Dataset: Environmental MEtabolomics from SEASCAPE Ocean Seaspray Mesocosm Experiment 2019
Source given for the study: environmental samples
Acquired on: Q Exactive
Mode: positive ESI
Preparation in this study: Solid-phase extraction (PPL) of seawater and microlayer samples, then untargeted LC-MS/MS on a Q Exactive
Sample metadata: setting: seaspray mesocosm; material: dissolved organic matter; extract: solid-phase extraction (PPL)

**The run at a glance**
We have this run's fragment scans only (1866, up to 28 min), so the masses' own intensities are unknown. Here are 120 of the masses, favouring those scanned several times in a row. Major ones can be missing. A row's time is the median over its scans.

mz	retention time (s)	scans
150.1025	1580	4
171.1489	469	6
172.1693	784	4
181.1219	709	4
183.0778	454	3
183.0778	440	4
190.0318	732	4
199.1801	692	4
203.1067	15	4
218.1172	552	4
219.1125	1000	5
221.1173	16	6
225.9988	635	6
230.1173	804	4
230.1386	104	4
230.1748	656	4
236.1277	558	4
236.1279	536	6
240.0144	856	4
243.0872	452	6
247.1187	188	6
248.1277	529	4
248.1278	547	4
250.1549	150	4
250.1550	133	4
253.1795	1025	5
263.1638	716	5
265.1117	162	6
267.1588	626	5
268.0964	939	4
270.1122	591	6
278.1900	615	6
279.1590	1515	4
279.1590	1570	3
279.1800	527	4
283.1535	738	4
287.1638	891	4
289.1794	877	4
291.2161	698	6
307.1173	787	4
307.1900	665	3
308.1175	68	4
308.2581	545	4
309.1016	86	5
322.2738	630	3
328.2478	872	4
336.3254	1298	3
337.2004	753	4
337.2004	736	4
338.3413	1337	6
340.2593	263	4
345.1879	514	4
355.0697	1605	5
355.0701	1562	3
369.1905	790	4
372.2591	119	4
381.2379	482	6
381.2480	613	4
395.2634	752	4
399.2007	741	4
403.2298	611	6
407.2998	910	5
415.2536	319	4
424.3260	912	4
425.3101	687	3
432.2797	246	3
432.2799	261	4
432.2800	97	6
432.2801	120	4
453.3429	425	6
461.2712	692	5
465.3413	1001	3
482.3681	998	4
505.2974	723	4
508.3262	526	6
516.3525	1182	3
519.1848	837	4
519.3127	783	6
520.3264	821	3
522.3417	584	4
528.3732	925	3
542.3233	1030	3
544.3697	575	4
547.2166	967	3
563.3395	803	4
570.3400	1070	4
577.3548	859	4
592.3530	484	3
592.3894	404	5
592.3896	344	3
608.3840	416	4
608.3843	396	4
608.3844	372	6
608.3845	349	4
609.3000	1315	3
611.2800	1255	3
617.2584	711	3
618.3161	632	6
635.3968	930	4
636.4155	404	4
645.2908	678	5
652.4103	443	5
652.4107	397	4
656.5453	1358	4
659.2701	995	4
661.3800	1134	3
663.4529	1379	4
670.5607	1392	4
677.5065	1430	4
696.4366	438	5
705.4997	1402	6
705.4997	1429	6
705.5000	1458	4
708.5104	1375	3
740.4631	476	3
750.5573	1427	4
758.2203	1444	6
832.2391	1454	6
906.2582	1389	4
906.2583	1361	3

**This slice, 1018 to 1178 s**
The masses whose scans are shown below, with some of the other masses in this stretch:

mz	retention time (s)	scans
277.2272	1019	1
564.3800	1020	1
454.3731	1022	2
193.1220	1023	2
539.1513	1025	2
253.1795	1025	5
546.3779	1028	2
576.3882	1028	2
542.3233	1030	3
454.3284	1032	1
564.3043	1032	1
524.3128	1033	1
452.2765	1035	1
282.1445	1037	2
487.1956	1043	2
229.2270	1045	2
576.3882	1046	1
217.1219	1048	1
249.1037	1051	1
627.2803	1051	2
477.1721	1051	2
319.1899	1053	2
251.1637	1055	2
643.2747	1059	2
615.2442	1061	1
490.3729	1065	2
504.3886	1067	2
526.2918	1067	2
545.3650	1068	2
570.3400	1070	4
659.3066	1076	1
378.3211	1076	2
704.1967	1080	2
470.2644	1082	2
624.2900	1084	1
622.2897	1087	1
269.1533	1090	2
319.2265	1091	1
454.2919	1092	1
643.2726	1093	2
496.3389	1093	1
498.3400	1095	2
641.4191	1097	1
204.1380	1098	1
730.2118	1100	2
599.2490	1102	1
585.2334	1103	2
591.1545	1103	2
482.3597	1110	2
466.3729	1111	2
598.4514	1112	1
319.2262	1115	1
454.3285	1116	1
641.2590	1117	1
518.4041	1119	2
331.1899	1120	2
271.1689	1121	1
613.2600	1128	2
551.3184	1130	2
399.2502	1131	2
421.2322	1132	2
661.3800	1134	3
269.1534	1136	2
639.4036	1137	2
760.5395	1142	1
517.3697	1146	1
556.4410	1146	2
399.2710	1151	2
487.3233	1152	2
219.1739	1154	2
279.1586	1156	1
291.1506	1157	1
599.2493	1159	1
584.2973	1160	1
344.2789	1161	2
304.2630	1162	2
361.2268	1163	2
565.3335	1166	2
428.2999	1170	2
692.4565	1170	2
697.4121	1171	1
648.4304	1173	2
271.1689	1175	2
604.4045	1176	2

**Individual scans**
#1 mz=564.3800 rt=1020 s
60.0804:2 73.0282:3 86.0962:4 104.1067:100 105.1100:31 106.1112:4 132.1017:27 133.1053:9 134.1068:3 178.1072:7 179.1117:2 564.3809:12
Small ions: 132.1017 C6H14NO2+, 104.1067 C5H14NO+.

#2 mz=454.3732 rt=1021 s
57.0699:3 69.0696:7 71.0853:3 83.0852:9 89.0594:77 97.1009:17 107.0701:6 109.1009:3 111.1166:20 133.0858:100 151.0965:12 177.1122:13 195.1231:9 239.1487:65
Tentatively CCCCCCCCCCCOCCOCCOCCOCCOCCOCCO or a related isomer (C23H48O7, [M+NH4]+). (p = 0.53)

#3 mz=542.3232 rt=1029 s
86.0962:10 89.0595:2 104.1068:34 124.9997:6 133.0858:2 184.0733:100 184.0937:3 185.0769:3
Fragments are those of a lysophosphatidylcholine. Mass fits LPC 20:5, C28H48NO7P, as [M+H]+.

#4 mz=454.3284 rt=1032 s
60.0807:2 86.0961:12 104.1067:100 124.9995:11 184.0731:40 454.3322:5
Probably LPC O-14:0, C22H48NO6P, as [M+H]+. (p = 0.80)

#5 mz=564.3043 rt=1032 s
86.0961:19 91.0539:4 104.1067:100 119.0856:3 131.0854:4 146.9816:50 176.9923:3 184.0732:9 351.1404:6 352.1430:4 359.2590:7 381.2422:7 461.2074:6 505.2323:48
Elutes with scan 3, and the two masses fit one molecule, C28H48NO7P, as [M+H]+ there and [M+Na]+ here. Tentatively the lipid LPC 20:5 (C28H48NO7P, [M+Na]+). (p = 0.65)

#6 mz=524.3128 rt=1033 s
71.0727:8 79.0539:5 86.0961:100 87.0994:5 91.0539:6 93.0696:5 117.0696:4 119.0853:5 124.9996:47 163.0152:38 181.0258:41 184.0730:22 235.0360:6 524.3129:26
Ion formula probably C28H47NO6P+. (p = 0.61).
Chance of each structure for C28H47NO6P [M]+:
0.24 CCC=CCC=CCC=CCC=CCC=CCCCC(=O)OC=CCOP(=O)(O)OCC[N+](C)(C)C
0.76 none of these

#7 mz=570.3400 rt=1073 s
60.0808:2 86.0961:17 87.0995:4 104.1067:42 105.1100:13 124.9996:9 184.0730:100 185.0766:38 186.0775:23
Small ions: 104.1067 C5H14NO+, 86.0961 C5H12N+.

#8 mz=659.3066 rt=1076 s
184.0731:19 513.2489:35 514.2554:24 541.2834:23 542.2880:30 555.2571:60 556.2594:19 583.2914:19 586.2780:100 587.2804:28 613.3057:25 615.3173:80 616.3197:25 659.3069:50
Ion C36H43N4O8+, likely [M+H]+ of C36H42N4O8; structure open. (p = 0.79) Likely class: Tetrapyrroles and derivatives.

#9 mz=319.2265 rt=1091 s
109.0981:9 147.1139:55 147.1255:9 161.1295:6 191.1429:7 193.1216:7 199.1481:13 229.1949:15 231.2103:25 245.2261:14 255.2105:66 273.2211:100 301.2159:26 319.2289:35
Ion C20H31O3+, likely [M+H]+ of C20H30O3; structure open. (p = 0.74).
Chance of each structure for C20H30O3 [M+H]+:
0.19 Isosteviol, CC12CCC3C(CCC4C(C)(C(=O)O)CCCC34C)(CC1=O)C2
0.08 CC12CCC3C(CCC4C(C)(C(=O)O)CCCC43C)(C1)C(=O)C2
0.05 Steviol, C=C1CC23CCC4C(C)(C(=O)O)CCCC4(C)C2CCC1(O)C3
0.68 none of these

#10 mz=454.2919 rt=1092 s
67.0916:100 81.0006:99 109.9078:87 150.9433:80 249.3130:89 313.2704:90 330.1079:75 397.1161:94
Ion formula probably C21H45NO7P+.

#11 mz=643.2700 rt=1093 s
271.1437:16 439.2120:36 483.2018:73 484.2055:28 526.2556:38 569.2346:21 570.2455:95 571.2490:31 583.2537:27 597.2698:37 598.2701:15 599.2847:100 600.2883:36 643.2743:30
Unknown.

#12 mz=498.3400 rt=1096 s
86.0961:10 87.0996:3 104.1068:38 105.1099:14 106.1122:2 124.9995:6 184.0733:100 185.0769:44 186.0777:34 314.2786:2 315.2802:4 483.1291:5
Small ions: 104.1068 C5H14NO+, 86.0961 C5H12N+.

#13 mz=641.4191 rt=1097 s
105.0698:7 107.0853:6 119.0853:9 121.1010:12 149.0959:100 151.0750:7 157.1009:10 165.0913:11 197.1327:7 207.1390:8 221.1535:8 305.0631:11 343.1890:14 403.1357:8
Ion formula probably C42H57O5+. (p = 0.69). Likely class: Prenol lipids.
Chance of each structure for C42H58O6 [M+H-H2O]+:
0.11 Fucoxanthin, CC(=O)OC1CC(C)(C)C(=C=CC(C)=CC=CC(C)=CC=CC=C(C)C=CC=C(C)C(=O)CC23OC2(C)CC(O)CC3(C)C)C(C)(O)C1
0.89 none of these

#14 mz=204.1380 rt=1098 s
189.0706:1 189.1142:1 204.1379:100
Ion formula probably C13H18NO+. A better scan would help confirm this. (p = 0.76)

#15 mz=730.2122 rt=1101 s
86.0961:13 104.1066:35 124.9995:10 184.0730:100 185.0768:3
Small ions: 104.1066 C5H14NO+, 86.0961 C5H12N+.

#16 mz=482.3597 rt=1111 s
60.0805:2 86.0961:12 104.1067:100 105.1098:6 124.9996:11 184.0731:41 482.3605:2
C24H52NO6P, seen as [M+H]+: LPC O-16:0. Branching and the place of the chain on the backbone are not determined. (ether lysophosphatidylcholine)

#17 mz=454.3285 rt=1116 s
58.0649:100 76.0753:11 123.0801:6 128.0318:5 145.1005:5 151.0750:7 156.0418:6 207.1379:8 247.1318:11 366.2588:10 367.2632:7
Ion formula probably C22H49NO6P+. (p = 0.63).
Chance of each structure for C22H48NO6P [M+H]+:
0.26 CCCCCCCCCCCCCCCCOCC(O)COP(=O)(O)OCCNC
0.05 CNCCOP(=O)(O)OCC(COCCC(C)CCCC(C)CCCC(C)C)OC
0.69 none of these

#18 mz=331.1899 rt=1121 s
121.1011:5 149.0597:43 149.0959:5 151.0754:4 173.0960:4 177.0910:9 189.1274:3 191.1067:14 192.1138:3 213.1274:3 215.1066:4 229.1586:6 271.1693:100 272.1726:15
Ion formula C20H27O4+; adduct and structure open. (p = 1.00)

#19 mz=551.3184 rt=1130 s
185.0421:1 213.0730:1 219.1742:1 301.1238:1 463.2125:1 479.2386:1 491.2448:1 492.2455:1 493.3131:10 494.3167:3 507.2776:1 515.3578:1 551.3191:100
Ion C28H48NaO9+, likely [M+Na]+ of C28H48O9; structure open. This ion alone may not settle the call. (p = 0.93)

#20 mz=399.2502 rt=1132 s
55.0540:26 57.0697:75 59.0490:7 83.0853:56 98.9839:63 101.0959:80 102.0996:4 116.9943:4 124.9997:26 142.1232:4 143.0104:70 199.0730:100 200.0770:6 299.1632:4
Neutral formula C18H39O7P ([M+H]+); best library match Tri(butoxyethyl)phosphate, SMILES CCCCOCCOP(=O)(OCCOCCCC)OCCOCCCC. Isomers are not excluded. Belongs to Organic phosphoric acids and derivatives.

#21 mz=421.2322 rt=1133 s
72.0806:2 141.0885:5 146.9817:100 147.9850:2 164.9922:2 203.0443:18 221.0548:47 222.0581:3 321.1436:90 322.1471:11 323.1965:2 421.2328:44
Elutes with scan 20, and together they fit one molecule, C18H39O7P, as [M+H]+ there and [M+Na]+ here. That would make the ion C18H39NaO7P+.
Chance of each structure for C18H39O7P [M+Na]+:
0.17 Tri(butoxyethyl)phosphate, CCCCOCCOP(=O)(OCCOCCCC)OCCOCCCC
0.83 none of these

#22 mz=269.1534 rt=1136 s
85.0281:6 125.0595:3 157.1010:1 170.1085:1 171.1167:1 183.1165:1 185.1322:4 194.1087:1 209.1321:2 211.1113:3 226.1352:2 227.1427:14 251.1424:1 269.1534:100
Ion formula C18H21O2+; adduct and structure open. (p = 0.99)

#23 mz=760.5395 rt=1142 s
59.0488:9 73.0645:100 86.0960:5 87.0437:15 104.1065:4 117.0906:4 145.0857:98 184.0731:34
Small ions: 145.0857 C7H13O3+, 87.0437 C4H7O2+, 86.0960 C5H12N+, 73.0645 C4H9O+, 59.0488 C3H7O+.

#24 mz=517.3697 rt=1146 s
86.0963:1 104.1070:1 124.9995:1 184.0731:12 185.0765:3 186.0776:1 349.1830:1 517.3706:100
Small ions: 104.1070 C5H14NO+, 86.0963 C5H12N+.

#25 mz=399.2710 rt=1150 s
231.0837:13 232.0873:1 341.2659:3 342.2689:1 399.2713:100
Ion C20H40NaO6+, likely [M+Na]+ of C20H40O6; structure open. (p = 0.92). Likely class: Carboxylic acids and derivatives.
Chance of each structure for C20H40O6 [M+Na]+:
0.12 2-[2-[2-(2-dodecoxyethoxy)ethoxy]ethoxy]acetic acid, CCCCCCCCCCCCOCCOCCOCCOCC(=O)O
0.88 none of these

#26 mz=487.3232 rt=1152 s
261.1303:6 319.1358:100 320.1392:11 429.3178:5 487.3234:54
Ion C24H48NaO8+, likely [M+Na]+ of C24H48O8; structure open. (p = 0.99).
Chance of each structure for C24H48O8 [M+Na]+:
0.12 3,6,9,12,15,18-Hexaoxatriacontanoic acid, CCCCCCCCCCCCOCCOCCOCCOCCOCCOCC(=O)O
0.05 CCCCCCCCCCCCOC(=O)COCCOCCOCCOCCOCCO (in silico)
0.83 none of these

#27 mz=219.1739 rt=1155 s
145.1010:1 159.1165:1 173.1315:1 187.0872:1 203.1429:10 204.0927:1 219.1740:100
Ion formula C15H23O+; adduct and structure open. (p = 0.99).
Chance of each structure for C15H22O [M+H]+:
0.20 2,2,3,4,5,6,7-heptamethyl-4H-1-benzofuran, CC1=C2OC(C)(C)C(C)=C2C(C)C(C)=C1C
0.11 C=C1CC(O)(C(=C)C)CCC2=C(C)CCC12
0.10 CC=CC1CC=C2C(CCC(C)C2C=O)C1
0.59 none of these

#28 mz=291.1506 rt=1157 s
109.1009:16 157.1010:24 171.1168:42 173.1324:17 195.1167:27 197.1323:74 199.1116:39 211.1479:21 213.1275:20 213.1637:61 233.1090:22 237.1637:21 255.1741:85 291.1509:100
Candidate ion formulas, none certain: C18H24ClO+, score 0.63. Losses from the precursor: HCl to 255.1741. Small ions: 173.1324 C13H17+, 171.1168 C13H15+, 157.1010 C12H13+, 109.1009 C8H13+.

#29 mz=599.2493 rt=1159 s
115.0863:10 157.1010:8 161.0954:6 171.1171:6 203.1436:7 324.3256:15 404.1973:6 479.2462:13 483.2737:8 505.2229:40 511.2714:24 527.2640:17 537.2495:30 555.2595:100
Ion C33H35N4O7+, likely [M+H]+ of C33H34N4O7; structure open. (p = 0.89) Likely class: Tetrapyrroles and derivatives. A better scan would help confirm this.

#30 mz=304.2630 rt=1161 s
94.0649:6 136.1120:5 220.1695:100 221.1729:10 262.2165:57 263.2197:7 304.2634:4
Ion C20H34NO+, likely [M+H]+ of C20H33NO; structure open. (p = 0.99). Likely class: Benzene and substituted derivatives.
Chance of each structure for C20H33NO [M+H]+:
0.16 CCCCCCCC(=O)Nc1c(C(C)C)cccc1C(C)C (in silico)
0.84 none of these

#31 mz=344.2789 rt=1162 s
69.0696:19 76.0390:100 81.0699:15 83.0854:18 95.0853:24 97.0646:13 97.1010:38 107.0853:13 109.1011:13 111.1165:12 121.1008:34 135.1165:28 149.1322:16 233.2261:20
Ion formula C19H38NO4+; adduct and structure open. (p = 1.00) Likely class: Carboxylic acids and derivatives.

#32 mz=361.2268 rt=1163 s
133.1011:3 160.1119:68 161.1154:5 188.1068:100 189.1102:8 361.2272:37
Ion C24H29N2O+, likely [M+H]+ of C24H28N2O; structure open. (p = 0.96).
Chance of each structure for C24H28N2O [M+H]+:
0.26 CN1C(=CC2C(=O)C(C)(C)c3ccccc3N2C)C(C)(C)c2ccccc21
0.11 CN1C2=CC3(OC2C(C)(C)c2ccccc21)N(C)c1ccccc1C3(C)C
0.05 CN(C)c1ccc(C=C2CCCC(=Cc3ccc(N(C)C)cc3)C2=O)cc1
0.58 none of these

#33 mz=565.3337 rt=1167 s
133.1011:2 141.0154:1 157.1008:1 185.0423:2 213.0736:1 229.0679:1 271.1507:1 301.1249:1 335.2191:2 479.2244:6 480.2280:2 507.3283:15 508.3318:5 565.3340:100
Ion C29H50NaO9+, likely [M+Na]+ of C29H50O9; structure open. (p = 0.98). Likely class: Benzene and substituted derivatives.
Chance of each structure for C29H50O9 [M+Na]+:
0.09 CCCCCCC(C)(C)c1ccc(OCCOCCOCCOCCOCCOCCOCC(=O)O)cc1 (in silico)
0.05 CCC(C)CCC(CC)c1ccc(OCCOCCOCCOCCOCCOCCOCC(=O)O)cc1
0.86 none of these

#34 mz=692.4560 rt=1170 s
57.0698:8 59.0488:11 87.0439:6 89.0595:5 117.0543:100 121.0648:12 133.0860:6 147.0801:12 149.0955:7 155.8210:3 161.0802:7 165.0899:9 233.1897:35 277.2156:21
Ion C35H66NO12+, likely [M+NH4]+ of C35H62O12; structure open. (p = 0.99). Likely class: Benzene and substituted derivatives.
Chance of each structure for C35H62O12 [M+NH4]+:
0.20 COC(=O)COCCOCCOCCOCCOCCOCCOCCOCCOCCOc1ccc(C(C)(C)CC(C)(C)C)cc1 (in silico)
0.06 CCCCCCCCc1ccc(OCCOCCOCCOCCOCCOCCOCCOCCOCCOCC(=O)OC)cc1
0.74 none of these

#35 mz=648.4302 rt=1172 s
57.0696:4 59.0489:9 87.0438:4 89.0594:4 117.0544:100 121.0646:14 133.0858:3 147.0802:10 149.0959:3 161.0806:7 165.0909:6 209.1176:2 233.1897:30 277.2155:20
Ion C33H62NO11+, likely [M+NH4]+ of C33H58O11; structure open. (p = 1.00). Likely class: Benzene and substituted derivatives.
Chance of each structure for C33H58O11 [M+NH4]+:
0.19 COC(=O)COCCOCCOCCOCCOCCOCCOCCOCCOc1ccc(C(C)(C)CC(C)(C)C)cc1 (in silico)
0.04 CCCCCCCCc1ccc(OCCOCCOCCOCCOCCOCCOCCOCCOCC(=O)OC)cc1
0.77 none of these

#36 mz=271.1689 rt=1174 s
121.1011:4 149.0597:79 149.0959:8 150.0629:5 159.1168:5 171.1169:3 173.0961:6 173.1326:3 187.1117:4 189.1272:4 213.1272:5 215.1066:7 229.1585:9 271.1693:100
Ion formula C18H23O2+; adduct and structure open. (p = 0.98)

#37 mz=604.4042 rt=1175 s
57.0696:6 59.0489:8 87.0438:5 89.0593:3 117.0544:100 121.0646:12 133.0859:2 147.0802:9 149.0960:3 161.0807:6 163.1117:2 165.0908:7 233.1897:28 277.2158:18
Ion C31H58NO10+, likely [M+NH4]+ of C31H54O10; structure open. (p = 1.00). Likely class: Benzene and substituted derivatives.
Chance of each structure for C31H54O10 [M+NH4]+:
0.17 COC(=O)COCCOCCOCCOCCOCCOCCOCCOc1ccc(C(C)(C)CC(C)(C)C)cc1 (in silico)
0.10 CCCCCCCCc1ccc(OCCOCCOCCOCCOCCOCCOCCOCC(=O)OC)cc1
0.73 none of these

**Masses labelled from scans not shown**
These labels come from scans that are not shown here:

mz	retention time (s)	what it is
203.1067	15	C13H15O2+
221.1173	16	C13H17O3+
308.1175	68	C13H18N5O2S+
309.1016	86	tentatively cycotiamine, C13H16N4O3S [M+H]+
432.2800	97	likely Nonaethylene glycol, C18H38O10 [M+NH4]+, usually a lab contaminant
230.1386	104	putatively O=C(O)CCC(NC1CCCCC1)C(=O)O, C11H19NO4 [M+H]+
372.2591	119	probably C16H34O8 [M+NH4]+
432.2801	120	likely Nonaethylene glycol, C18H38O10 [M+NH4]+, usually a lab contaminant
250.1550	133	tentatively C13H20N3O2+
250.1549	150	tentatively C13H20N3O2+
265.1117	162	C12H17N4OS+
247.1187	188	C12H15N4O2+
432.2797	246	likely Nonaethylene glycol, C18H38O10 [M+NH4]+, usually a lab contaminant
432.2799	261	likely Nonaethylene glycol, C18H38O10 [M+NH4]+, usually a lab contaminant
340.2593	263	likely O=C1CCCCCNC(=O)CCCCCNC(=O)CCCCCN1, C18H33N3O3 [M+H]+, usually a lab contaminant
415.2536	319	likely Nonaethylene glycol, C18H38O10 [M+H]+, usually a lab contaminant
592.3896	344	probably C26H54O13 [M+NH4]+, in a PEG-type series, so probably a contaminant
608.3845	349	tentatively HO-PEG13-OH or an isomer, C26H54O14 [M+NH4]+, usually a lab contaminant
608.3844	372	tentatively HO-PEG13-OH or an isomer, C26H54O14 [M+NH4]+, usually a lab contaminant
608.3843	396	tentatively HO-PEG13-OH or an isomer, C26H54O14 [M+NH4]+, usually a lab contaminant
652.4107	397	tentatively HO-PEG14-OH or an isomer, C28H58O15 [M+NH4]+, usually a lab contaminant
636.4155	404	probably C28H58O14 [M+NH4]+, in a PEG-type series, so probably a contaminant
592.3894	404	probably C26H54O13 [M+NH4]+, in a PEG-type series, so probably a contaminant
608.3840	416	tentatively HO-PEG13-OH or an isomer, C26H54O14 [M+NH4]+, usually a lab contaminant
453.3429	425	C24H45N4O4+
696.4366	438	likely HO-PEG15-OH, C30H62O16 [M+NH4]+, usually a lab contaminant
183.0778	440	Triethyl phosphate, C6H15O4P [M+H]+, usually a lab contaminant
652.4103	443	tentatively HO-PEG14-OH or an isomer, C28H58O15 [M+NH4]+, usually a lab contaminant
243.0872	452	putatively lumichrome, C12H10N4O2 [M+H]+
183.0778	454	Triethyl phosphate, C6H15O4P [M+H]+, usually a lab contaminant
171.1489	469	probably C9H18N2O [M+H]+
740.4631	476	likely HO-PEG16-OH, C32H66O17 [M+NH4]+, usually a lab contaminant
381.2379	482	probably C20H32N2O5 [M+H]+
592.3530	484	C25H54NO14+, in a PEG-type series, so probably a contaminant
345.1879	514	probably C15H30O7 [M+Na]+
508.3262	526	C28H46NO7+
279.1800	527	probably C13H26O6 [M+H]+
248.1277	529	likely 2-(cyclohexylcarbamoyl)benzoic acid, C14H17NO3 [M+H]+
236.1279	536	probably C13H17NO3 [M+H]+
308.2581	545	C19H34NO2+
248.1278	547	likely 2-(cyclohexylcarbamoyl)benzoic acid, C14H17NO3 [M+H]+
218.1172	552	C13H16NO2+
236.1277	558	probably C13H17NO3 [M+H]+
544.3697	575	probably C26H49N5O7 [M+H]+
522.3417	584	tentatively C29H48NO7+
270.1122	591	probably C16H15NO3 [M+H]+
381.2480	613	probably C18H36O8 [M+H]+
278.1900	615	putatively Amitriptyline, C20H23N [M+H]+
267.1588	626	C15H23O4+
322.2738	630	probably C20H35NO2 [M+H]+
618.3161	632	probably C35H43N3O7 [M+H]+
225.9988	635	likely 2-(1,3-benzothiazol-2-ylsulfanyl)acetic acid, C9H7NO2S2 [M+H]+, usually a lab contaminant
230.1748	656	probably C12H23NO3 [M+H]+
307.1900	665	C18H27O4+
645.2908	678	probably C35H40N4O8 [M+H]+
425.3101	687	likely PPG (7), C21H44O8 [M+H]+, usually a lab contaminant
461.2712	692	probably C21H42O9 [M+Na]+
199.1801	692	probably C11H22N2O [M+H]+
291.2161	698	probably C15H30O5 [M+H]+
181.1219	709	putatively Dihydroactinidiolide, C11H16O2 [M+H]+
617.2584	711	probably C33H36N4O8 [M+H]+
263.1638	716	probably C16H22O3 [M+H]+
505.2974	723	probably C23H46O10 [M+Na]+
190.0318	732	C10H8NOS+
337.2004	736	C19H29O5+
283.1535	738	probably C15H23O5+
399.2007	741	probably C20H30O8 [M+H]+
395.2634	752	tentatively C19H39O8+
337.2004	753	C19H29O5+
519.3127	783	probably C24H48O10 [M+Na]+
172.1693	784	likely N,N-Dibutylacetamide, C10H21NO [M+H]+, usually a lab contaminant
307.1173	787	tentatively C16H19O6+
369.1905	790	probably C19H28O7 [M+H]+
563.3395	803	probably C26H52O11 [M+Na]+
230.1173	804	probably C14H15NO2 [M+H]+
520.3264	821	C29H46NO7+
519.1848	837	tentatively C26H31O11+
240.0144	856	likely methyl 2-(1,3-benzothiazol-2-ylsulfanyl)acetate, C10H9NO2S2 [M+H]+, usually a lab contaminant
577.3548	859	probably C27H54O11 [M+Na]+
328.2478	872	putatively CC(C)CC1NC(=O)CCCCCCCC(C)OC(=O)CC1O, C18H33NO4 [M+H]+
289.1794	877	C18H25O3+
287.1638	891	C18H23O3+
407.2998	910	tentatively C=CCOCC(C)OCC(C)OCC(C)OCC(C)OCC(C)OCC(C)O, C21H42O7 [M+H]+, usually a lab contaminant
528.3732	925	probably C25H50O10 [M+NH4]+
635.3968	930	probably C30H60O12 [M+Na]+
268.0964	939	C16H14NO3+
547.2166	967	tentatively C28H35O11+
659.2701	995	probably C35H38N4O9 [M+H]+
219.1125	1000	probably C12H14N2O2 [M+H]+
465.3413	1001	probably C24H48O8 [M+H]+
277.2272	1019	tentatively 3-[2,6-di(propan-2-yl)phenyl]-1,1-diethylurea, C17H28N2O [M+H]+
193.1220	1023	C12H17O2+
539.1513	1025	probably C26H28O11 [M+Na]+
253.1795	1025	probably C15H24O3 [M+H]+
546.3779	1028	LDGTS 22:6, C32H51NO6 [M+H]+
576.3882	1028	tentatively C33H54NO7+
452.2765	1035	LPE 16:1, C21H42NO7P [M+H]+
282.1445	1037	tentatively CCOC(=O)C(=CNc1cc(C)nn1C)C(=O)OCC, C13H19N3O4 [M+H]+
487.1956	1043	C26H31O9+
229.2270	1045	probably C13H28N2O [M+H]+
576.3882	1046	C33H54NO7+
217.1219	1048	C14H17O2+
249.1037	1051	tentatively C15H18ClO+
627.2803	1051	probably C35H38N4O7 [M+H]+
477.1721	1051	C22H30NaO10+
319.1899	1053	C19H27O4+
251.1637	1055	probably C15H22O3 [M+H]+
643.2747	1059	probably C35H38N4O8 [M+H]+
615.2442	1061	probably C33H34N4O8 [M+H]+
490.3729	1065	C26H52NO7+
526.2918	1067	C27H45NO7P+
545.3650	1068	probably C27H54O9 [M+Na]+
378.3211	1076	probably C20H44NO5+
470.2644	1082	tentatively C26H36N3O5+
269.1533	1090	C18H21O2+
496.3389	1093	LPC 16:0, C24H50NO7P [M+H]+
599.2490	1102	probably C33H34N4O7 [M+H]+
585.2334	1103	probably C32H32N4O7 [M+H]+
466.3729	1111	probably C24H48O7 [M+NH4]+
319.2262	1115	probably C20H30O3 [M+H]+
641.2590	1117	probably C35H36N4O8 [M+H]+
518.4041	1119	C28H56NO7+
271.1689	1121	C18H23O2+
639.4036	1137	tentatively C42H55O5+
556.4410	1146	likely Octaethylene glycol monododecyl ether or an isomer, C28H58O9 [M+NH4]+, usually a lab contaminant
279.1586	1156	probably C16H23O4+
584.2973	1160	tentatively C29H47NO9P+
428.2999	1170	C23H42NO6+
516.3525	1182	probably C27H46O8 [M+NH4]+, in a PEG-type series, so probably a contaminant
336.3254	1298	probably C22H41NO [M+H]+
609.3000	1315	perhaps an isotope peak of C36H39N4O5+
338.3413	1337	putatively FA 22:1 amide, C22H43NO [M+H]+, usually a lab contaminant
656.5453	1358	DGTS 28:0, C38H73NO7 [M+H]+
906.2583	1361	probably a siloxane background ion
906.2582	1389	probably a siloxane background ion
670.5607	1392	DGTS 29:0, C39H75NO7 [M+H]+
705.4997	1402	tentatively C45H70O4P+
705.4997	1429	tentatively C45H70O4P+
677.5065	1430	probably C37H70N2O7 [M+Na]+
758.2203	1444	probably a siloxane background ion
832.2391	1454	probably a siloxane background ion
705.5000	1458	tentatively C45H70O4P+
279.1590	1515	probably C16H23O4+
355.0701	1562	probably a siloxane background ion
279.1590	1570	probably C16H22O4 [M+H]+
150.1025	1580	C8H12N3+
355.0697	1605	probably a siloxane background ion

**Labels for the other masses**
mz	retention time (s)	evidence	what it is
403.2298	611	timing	probably [M+Na]+ of the molecule that gives 381.2480 (C18H36O8)
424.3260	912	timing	probably [M+NH4]+ of the molecule that gives 407.2998 (tentatively C=CCOCC(C)OCC(C)OCC(C)OCC(C)OCC(C)OCC(C)O), usually a lab contaminant
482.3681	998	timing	probably [M+NH4]+ of the molecule that gives 465.3413 (C24H48O8)
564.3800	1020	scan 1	unassigned
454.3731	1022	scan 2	tentatively CCCCCCCCCCCOCCOCCOCCOCCOCCOCCO or an isomer, C23H48O7 [M+NH4]+, usually a lab contaminant
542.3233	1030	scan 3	LPC 20:5, C28H48NO7P [M+H]+
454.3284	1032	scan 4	likely LPC O-14:0, C22H48NO6P [M+H]+
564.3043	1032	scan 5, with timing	probably [M+Na]+ of the molecule that gives 542.3233 (LPC 20:5)
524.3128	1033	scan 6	tentatively C28H47NO6P+
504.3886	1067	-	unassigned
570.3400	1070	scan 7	unassigned
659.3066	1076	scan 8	probably C36H42N4O8 [M+H]+
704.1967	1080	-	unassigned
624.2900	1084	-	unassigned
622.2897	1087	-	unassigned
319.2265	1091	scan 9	probably C20H30O3 [M+H]+
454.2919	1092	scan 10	tentatively C21H45NO7P+
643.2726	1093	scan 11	unassigned
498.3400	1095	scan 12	unassigned
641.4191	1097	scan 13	tentatively C42H57O5+
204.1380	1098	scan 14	tentatively C13H18NO+
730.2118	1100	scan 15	unassigned
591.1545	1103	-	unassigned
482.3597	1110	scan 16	putatively LPC O-16:0, C24H52NO6P [M+H]+
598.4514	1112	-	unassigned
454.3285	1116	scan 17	tentatively C22H49NO6P+
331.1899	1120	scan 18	C20H27O4+
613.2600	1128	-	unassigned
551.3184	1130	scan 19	probably C28H48O9 [M+Na]+
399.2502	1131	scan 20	putatively Tri(butoxyethyl)phosphate, C18H39O7P [M+H]+, usually a lab contaminant
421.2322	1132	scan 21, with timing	probably [M+Na]+ of the molecule that gives 399.2502 (putatively Tri(butoxyethyl)phosphate), usually a lab contaminant
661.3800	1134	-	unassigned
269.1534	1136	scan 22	C18H21O2+
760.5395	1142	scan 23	unassigned
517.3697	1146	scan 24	unassigned
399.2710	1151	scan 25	probably C20H40O6 [M+Na]+
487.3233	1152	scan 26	probably C24H48O8 [M+Na]+
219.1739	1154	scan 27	C15H23O+
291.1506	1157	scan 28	unassigned
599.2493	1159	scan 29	probably C33H34N4O7 [M+H]+
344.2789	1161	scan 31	C19H38NO4+
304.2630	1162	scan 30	probably C20H33NO [M+H]+
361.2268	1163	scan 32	probably C24H28N2O [M+H]+
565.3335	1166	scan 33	probably C29H50O9 [M+Na]+
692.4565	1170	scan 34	probably C35H62O12 [M+NH4]+, in a PEG-type series, so probably a contaminant
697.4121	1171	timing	probably [M+Na]+ of the molecule that gives 692.4565 (C35H62O12), in a PEG-type series, so probably a contaminant
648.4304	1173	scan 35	probably C33H58O11 [M+NH4]+, in a PEG-type series, so probably a contaminant
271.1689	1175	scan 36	C18H23O2+
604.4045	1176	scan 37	probably C31H54O10 [M+NH4]+, in a PEG-type series, so probably a contaminant
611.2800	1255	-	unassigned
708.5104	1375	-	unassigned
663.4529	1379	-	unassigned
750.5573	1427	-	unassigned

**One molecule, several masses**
- At 613 s, 2 masses probably come from one molecule, C18H36O8: 381.2480 [M+H]+ and 403.2298 [M+Na]+.
- At 910 s, 2 masses probably come from one molecule, tentatively C=CCOCC(C)OCC(C)OCC(C)OCC(C)OCC(C)OCC(C)O (C21H42O7), usually a lab contaminant: 407.2998 [M+H]+ and 424.3260 [M+NH4]+.
- At 1001 s, 2 masses probably come from one molecule, C24H48O8: 465.3413 [M+H]+ and 482.3681 [M+NH4]+.
- At 1030 s, 2 masses probably come from one molecule, LPC 20:5 (C28H48NO7P): 542.3233 [M+H]+ and 564.3043 [M+Na]+.
- At 1131 s, 2 masses probably come from one molecule, putatively Tri(butoxyethyl)phosphate (C18H39O7P), usually a lab contaminant: 399.2502 [M+H]+ and 421.2322 [M+Na]+.
- At 1170 s, 2 masses probably come from one molecule, C35H62O12, in a PEG-type series, so probably a contaminant: 692.4565 [M+NH4]+ and 697.4121 [M+Na]+.